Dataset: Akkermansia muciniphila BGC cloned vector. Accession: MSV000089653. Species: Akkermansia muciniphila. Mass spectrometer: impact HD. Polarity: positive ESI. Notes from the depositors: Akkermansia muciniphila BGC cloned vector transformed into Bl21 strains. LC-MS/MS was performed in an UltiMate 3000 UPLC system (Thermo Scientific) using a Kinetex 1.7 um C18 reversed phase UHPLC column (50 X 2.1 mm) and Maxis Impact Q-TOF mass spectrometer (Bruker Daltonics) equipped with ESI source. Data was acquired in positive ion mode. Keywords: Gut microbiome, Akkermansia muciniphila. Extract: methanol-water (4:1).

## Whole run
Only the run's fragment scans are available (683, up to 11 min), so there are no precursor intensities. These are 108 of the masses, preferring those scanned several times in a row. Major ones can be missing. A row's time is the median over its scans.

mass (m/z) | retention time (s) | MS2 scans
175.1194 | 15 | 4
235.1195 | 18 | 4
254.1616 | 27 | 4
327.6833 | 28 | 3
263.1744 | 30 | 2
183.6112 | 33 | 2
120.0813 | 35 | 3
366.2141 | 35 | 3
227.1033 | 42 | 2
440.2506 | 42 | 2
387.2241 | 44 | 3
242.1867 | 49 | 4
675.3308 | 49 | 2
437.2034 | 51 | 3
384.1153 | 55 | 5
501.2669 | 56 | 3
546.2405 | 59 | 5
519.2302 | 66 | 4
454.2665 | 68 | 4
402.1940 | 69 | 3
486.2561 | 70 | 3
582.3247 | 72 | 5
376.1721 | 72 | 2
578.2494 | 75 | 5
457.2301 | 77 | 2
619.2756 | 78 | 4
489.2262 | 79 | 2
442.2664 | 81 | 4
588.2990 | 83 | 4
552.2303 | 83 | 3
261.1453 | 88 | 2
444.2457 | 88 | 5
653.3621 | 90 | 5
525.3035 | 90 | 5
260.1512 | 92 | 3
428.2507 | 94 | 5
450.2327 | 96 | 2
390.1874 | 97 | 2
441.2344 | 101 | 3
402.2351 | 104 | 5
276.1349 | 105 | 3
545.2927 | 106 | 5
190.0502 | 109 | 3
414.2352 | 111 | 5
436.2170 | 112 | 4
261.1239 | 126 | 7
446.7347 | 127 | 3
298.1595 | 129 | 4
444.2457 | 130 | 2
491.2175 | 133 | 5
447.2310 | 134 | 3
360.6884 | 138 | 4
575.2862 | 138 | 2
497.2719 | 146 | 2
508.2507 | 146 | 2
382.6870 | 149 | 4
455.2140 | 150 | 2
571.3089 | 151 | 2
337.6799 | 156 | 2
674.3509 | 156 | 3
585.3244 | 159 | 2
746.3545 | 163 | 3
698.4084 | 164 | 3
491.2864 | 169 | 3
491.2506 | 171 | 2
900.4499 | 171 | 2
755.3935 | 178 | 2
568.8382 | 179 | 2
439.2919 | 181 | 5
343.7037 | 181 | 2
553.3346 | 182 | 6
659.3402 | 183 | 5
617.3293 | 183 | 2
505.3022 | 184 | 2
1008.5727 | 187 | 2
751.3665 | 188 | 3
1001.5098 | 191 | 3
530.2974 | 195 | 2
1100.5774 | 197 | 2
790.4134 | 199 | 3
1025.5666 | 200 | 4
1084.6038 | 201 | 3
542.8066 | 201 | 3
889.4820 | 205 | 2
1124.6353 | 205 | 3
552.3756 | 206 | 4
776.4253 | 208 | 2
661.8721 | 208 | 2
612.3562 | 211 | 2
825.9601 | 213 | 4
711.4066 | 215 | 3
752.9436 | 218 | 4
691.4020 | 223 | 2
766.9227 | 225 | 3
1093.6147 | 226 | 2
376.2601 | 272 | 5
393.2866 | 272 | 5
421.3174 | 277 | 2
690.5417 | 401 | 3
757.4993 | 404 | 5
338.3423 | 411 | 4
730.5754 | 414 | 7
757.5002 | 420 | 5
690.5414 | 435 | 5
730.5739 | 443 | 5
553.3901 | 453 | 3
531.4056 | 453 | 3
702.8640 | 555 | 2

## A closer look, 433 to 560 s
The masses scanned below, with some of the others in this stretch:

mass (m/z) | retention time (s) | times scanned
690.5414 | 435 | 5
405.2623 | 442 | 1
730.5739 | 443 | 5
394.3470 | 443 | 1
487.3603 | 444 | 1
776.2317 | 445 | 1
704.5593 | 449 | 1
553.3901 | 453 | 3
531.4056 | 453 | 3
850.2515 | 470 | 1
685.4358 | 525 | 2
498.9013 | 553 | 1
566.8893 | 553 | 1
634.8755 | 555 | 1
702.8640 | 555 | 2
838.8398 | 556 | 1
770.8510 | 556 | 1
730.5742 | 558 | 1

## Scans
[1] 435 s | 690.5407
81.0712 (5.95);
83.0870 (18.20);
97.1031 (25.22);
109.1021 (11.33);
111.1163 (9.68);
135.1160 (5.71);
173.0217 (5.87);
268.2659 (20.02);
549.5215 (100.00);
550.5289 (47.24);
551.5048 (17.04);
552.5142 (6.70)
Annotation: Best ion formula, uncertain: C38H77NO7P+. This scan alone may not settle the call.

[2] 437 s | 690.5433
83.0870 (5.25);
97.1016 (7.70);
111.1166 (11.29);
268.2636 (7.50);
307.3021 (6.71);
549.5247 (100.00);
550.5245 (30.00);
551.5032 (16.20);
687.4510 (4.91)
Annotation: The ion is C38H77NO7P+. Confidence 0.92. Class: Glycerophospholipids.
Peak formulas, by exact mass:
- 97.1016 = C7H13+
- 111.1166 = C8H15+
- 268.2636 = C17H34NO+
- 307.3021 = C21H39O+
- 549.5247 = C36H69O3+
- 551.5032 = C35H67O4+

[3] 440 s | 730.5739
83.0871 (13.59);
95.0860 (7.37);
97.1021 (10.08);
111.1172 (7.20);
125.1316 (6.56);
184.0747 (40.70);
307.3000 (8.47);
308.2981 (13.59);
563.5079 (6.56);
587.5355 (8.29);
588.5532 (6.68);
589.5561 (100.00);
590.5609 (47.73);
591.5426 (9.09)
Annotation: The ion is C41H81NO7P+. Confidence 0.99.
Peak formulas, by exact mass:
- 95.0860 = C7H11+
- 97.1021 = C7H13+
- 111.1172 = C8H15+
- 184.0747 = C5H15NO4P+
- 307.3000 = C21H39O+
- 588.5532 = C35H75NO3P+
- 589.5561 = C39H73O3+

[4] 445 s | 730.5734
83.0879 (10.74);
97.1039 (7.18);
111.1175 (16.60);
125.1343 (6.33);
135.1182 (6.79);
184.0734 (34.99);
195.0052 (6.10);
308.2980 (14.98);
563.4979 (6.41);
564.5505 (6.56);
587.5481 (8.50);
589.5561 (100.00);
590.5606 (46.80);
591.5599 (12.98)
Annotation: The ion is C41H81NO7P+. Confidence 0.99.
Peak formulas, by exact mass:
- 111.1175 = C8H15+
- 135.1182 = C10H15+
- 184.0734 = C5H15NO4P+
- 195.0052 = C5H8O6P+
- 564.5505 = C40H70N+
- 589.5561 = C39H73O3+

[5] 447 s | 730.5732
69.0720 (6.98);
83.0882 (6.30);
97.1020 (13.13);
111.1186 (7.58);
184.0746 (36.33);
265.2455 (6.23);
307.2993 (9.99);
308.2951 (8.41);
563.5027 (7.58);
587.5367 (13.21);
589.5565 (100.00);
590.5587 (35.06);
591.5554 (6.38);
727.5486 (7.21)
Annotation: The ion is C41H81NO7P+. Confidence 0.99.
Peak formulas, by exact mass:
- 97.1020 = C7H13+
- 184.0746 = C5H15NO4P+
- 307.2993 = C21H39O+
- 308.2951 = C20H38NO+
- 563.5027 = C36H67O4+
- 589.5565 = C39H73O3+

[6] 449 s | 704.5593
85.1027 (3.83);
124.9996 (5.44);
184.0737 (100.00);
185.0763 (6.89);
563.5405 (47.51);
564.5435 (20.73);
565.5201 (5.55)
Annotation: Best ion formula, uncertain: C39H79NO7P+. Confidence 0.87.
Peak formulas, by exact mass:
- 124.9996 = C2H6O4P+
- 184.0737 = C5H15NO4P+
- 563.5405 = C37H71O3+
- 565.5201 = C36H69O4+

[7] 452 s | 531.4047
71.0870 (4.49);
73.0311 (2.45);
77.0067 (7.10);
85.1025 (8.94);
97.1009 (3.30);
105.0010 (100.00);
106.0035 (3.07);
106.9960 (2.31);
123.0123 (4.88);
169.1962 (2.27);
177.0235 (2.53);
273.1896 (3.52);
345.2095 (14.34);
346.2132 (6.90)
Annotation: Ion C30H59O5S+, likely [M+H]+ of C30H58O5S; structure open. Confidence 0.97.
Ranked candidates for C30H58O5S [M+H]+:
- Didodecyl 3,3'-sulphinylbispropionate, CCCCCCCCCCCCOC(=O)CC[S+]([O-])CCC(=O)OCCCCCCCCCCCC, p=0.21
- CCCCCCCCCCCCOC(=O)CCSCCC(=O)OCCCCCCC(O)CCCCC, p=0.12
- something else, p=0.67
Peak formulas, by exact mass:
- 77.0067 = C2H5OS+
- 85.1025 = C6H13+
- 105.0010 = C3H5O2S+
- 123.0123 = C3H7O3S+
- 345.2095 = C18H33O4S+

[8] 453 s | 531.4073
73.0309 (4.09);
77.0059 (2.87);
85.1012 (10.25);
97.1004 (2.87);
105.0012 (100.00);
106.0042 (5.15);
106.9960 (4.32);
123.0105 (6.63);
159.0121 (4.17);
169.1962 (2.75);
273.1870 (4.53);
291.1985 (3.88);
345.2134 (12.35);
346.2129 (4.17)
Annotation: Ion C30H59O5S+, likely [M+H]+ of C30H58O5S; structure open. Confidence 1.00. Class: Carboxylic acids and derivatives.
Ranked candidates for C30H58O5S [M+H]+:
- Didodecyl 3,3'-sulphinylbispropionate, CCCCCCCCCCCCOC(=O)CC[S+]([O-])CCC(=O)OCCCCCCCCCCCC, p=0.44
- CCCCCCCCCCCCOC(=O)CCSCCC(=O)OCCCCCCC(O)CCCCC, p=0.04
- CCCCCCCCCCCCOC(=O)CCSCC(O)C(=O)OCCCCCCCCCCCC, p=0.03
- CCCCCCCCCCCCOC(=O)CCSCCC(=O)OCCCCCCCCCCCCO (in silico), p=0.03
- something else, p=0.46
Peak formulas, by exact mass:
- 85.1012 = C6H13+
- 105.0012 = C3H5O2S+
- 159.0121 = C6H7O3S+
- 273.1870 = C18H25O2+

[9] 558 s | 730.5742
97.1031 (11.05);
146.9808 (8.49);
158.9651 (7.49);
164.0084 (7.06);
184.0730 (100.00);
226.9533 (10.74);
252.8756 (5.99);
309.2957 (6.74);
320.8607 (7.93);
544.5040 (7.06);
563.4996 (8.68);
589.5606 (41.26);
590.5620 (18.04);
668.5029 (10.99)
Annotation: The ion is C41H81NO7P+. Confidence 0.99.
Peak formulas, by exact mass:
- 589.5606 = C39H73O3+
- 668.5029 = C38H71NO6P+

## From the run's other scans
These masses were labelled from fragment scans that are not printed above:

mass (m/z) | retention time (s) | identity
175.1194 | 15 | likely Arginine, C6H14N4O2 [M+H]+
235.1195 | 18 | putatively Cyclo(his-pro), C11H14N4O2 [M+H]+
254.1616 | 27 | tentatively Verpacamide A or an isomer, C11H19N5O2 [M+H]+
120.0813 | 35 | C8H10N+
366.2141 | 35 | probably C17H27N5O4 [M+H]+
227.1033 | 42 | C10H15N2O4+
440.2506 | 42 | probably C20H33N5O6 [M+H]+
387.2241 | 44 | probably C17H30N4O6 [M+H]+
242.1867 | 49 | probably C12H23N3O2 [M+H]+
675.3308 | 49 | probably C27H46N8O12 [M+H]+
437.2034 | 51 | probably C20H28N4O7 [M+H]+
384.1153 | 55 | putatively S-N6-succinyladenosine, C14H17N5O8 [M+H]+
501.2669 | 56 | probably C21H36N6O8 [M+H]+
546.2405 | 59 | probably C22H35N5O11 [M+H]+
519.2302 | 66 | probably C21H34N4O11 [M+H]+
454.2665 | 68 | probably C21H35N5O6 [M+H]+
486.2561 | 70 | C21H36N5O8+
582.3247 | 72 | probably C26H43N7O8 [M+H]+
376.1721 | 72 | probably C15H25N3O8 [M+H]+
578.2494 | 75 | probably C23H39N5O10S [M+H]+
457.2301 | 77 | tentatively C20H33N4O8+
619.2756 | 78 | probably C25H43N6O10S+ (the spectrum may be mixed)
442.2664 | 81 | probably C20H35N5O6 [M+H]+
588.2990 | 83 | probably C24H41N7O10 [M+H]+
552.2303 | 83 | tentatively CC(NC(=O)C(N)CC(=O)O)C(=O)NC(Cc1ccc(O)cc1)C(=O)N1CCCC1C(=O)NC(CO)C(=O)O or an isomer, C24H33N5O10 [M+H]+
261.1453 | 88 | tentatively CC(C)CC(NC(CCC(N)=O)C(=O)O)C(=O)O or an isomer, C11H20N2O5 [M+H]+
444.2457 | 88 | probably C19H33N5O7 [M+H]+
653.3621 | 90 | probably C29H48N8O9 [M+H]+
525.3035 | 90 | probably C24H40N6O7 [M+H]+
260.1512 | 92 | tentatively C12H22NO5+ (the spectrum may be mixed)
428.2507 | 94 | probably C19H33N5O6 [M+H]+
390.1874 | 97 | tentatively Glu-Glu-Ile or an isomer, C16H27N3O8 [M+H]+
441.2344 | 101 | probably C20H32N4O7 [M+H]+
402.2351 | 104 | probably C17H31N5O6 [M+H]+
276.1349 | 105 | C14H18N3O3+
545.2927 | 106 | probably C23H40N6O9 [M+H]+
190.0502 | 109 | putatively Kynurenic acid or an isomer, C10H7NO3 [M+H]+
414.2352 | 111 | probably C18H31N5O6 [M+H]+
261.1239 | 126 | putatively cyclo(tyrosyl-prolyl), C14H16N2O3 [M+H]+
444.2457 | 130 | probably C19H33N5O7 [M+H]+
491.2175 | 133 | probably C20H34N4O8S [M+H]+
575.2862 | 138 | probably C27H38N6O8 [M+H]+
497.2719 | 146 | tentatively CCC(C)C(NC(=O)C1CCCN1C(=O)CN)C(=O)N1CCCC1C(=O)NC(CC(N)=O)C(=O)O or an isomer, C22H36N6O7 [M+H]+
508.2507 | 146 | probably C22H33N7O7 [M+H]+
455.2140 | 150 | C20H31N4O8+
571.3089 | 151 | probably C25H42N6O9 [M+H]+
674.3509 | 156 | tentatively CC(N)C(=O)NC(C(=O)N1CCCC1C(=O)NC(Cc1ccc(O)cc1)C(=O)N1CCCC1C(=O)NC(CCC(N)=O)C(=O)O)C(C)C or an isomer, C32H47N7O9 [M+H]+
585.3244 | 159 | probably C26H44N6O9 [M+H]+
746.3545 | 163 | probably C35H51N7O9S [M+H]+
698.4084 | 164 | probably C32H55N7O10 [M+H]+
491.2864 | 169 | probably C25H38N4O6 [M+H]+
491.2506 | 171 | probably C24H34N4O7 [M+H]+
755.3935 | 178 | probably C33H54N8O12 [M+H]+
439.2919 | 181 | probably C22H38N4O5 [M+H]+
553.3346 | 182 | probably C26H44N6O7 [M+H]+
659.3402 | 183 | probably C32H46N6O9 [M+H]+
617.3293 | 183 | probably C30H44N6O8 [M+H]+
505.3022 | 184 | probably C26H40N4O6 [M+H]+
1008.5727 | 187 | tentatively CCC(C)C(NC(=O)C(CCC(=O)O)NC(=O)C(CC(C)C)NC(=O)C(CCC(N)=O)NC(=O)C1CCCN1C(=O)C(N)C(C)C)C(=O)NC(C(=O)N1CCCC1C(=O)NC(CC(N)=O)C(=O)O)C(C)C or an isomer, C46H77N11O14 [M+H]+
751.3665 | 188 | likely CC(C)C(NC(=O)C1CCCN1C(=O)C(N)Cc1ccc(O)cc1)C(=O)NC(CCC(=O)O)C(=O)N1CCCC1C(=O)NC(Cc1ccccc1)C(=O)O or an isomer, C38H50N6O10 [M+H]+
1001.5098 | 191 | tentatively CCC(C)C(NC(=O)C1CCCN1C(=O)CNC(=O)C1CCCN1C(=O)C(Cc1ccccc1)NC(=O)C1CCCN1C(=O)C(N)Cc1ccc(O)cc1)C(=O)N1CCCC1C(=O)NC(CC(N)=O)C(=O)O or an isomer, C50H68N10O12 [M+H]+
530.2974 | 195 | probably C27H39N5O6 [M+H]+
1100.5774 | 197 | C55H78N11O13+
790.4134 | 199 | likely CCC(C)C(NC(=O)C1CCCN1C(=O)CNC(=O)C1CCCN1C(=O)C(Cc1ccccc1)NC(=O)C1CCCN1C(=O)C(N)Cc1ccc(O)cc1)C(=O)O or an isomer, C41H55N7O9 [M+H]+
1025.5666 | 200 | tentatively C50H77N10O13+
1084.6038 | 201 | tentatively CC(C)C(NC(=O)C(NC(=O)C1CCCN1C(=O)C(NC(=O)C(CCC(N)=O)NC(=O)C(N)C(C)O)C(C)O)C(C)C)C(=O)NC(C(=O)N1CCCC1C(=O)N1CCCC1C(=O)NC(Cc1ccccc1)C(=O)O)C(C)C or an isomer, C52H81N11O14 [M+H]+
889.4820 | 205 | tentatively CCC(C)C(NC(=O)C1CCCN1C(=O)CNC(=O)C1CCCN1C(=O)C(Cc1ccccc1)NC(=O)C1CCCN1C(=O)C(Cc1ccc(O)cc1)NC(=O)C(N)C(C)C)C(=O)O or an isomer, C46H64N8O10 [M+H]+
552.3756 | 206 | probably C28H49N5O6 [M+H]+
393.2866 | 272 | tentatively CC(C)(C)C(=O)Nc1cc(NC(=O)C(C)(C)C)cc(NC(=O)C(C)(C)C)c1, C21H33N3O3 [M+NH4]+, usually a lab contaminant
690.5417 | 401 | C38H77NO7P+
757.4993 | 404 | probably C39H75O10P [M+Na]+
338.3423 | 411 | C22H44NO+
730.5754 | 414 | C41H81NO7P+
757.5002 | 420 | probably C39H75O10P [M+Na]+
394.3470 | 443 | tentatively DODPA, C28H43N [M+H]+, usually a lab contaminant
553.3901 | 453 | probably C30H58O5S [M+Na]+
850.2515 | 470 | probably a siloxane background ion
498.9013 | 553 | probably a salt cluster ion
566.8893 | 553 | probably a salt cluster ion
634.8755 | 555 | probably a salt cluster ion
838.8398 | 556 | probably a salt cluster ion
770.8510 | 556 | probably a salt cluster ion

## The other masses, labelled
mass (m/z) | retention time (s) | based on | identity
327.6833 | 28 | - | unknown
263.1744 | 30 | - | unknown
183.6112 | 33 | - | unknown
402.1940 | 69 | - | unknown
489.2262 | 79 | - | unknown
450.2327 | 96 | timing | probably [M+Na]+ of the molecule that gives 428.2507 (C19H33N5O6)
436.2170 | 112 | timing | probably [M+Na]+ of the molecule that gives 414.2352 (C18H31N5O6)
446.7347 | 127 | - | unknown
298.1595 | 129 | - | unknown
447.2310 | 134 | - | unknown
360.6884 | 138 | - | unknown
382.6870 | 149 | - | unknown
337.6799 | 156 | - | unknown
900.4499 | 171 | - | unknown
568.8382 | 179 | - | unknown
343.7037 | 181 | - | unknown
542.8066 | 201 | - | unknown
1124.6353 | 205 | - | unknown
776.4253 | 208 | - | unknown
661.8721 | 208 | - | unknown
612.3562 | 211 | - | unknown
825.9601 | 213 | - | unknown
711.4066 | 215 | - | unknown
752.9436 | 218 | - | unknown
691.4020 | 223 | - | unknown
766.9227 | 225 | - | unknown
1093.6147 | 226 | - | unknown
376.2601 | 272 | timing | probably [M+H]+ of the molecule that gives 393.2866 (C21H33N3O3), usually a lab contaminant
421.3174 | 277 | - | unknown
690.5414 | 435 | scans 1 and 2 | tentatively C38H77NO7P+
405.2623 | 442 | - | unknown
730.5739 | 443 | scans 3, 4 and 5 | C41H81NO7P+
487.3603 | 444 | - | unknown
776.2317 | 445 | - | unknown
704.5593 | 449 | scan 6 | tentatively C39H79NO7P+
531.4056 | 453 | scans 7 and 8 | probably C30H58O5S [M+H]+
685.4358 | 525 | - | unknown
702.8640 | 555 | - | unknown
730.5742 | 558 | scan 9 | C41H81NO7P+

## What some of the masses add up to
- At 94 s, 2 masses probably come from one molecule, C19H33N5O6: 428.2507 [M+H]+ and 450.2327 [M+Na]+.
- At 111 s, 2 masses probably come from one molecule, C18H31N5O6: 414.2352 [M+H]+ and 436.2170 [M+Na]+.
- At 272 s, 2 masses probably come from one molecule, tentatively CC(C)(C)C(=O)Nc1cc(NC(=O)C(C)(C)C)cc(NC(=O)C(C)(C)C)c1 (C21H33N3O3), usually a lab contaminant: 393.2866 [M+NH4]+ and 376.2601 [M+H]+.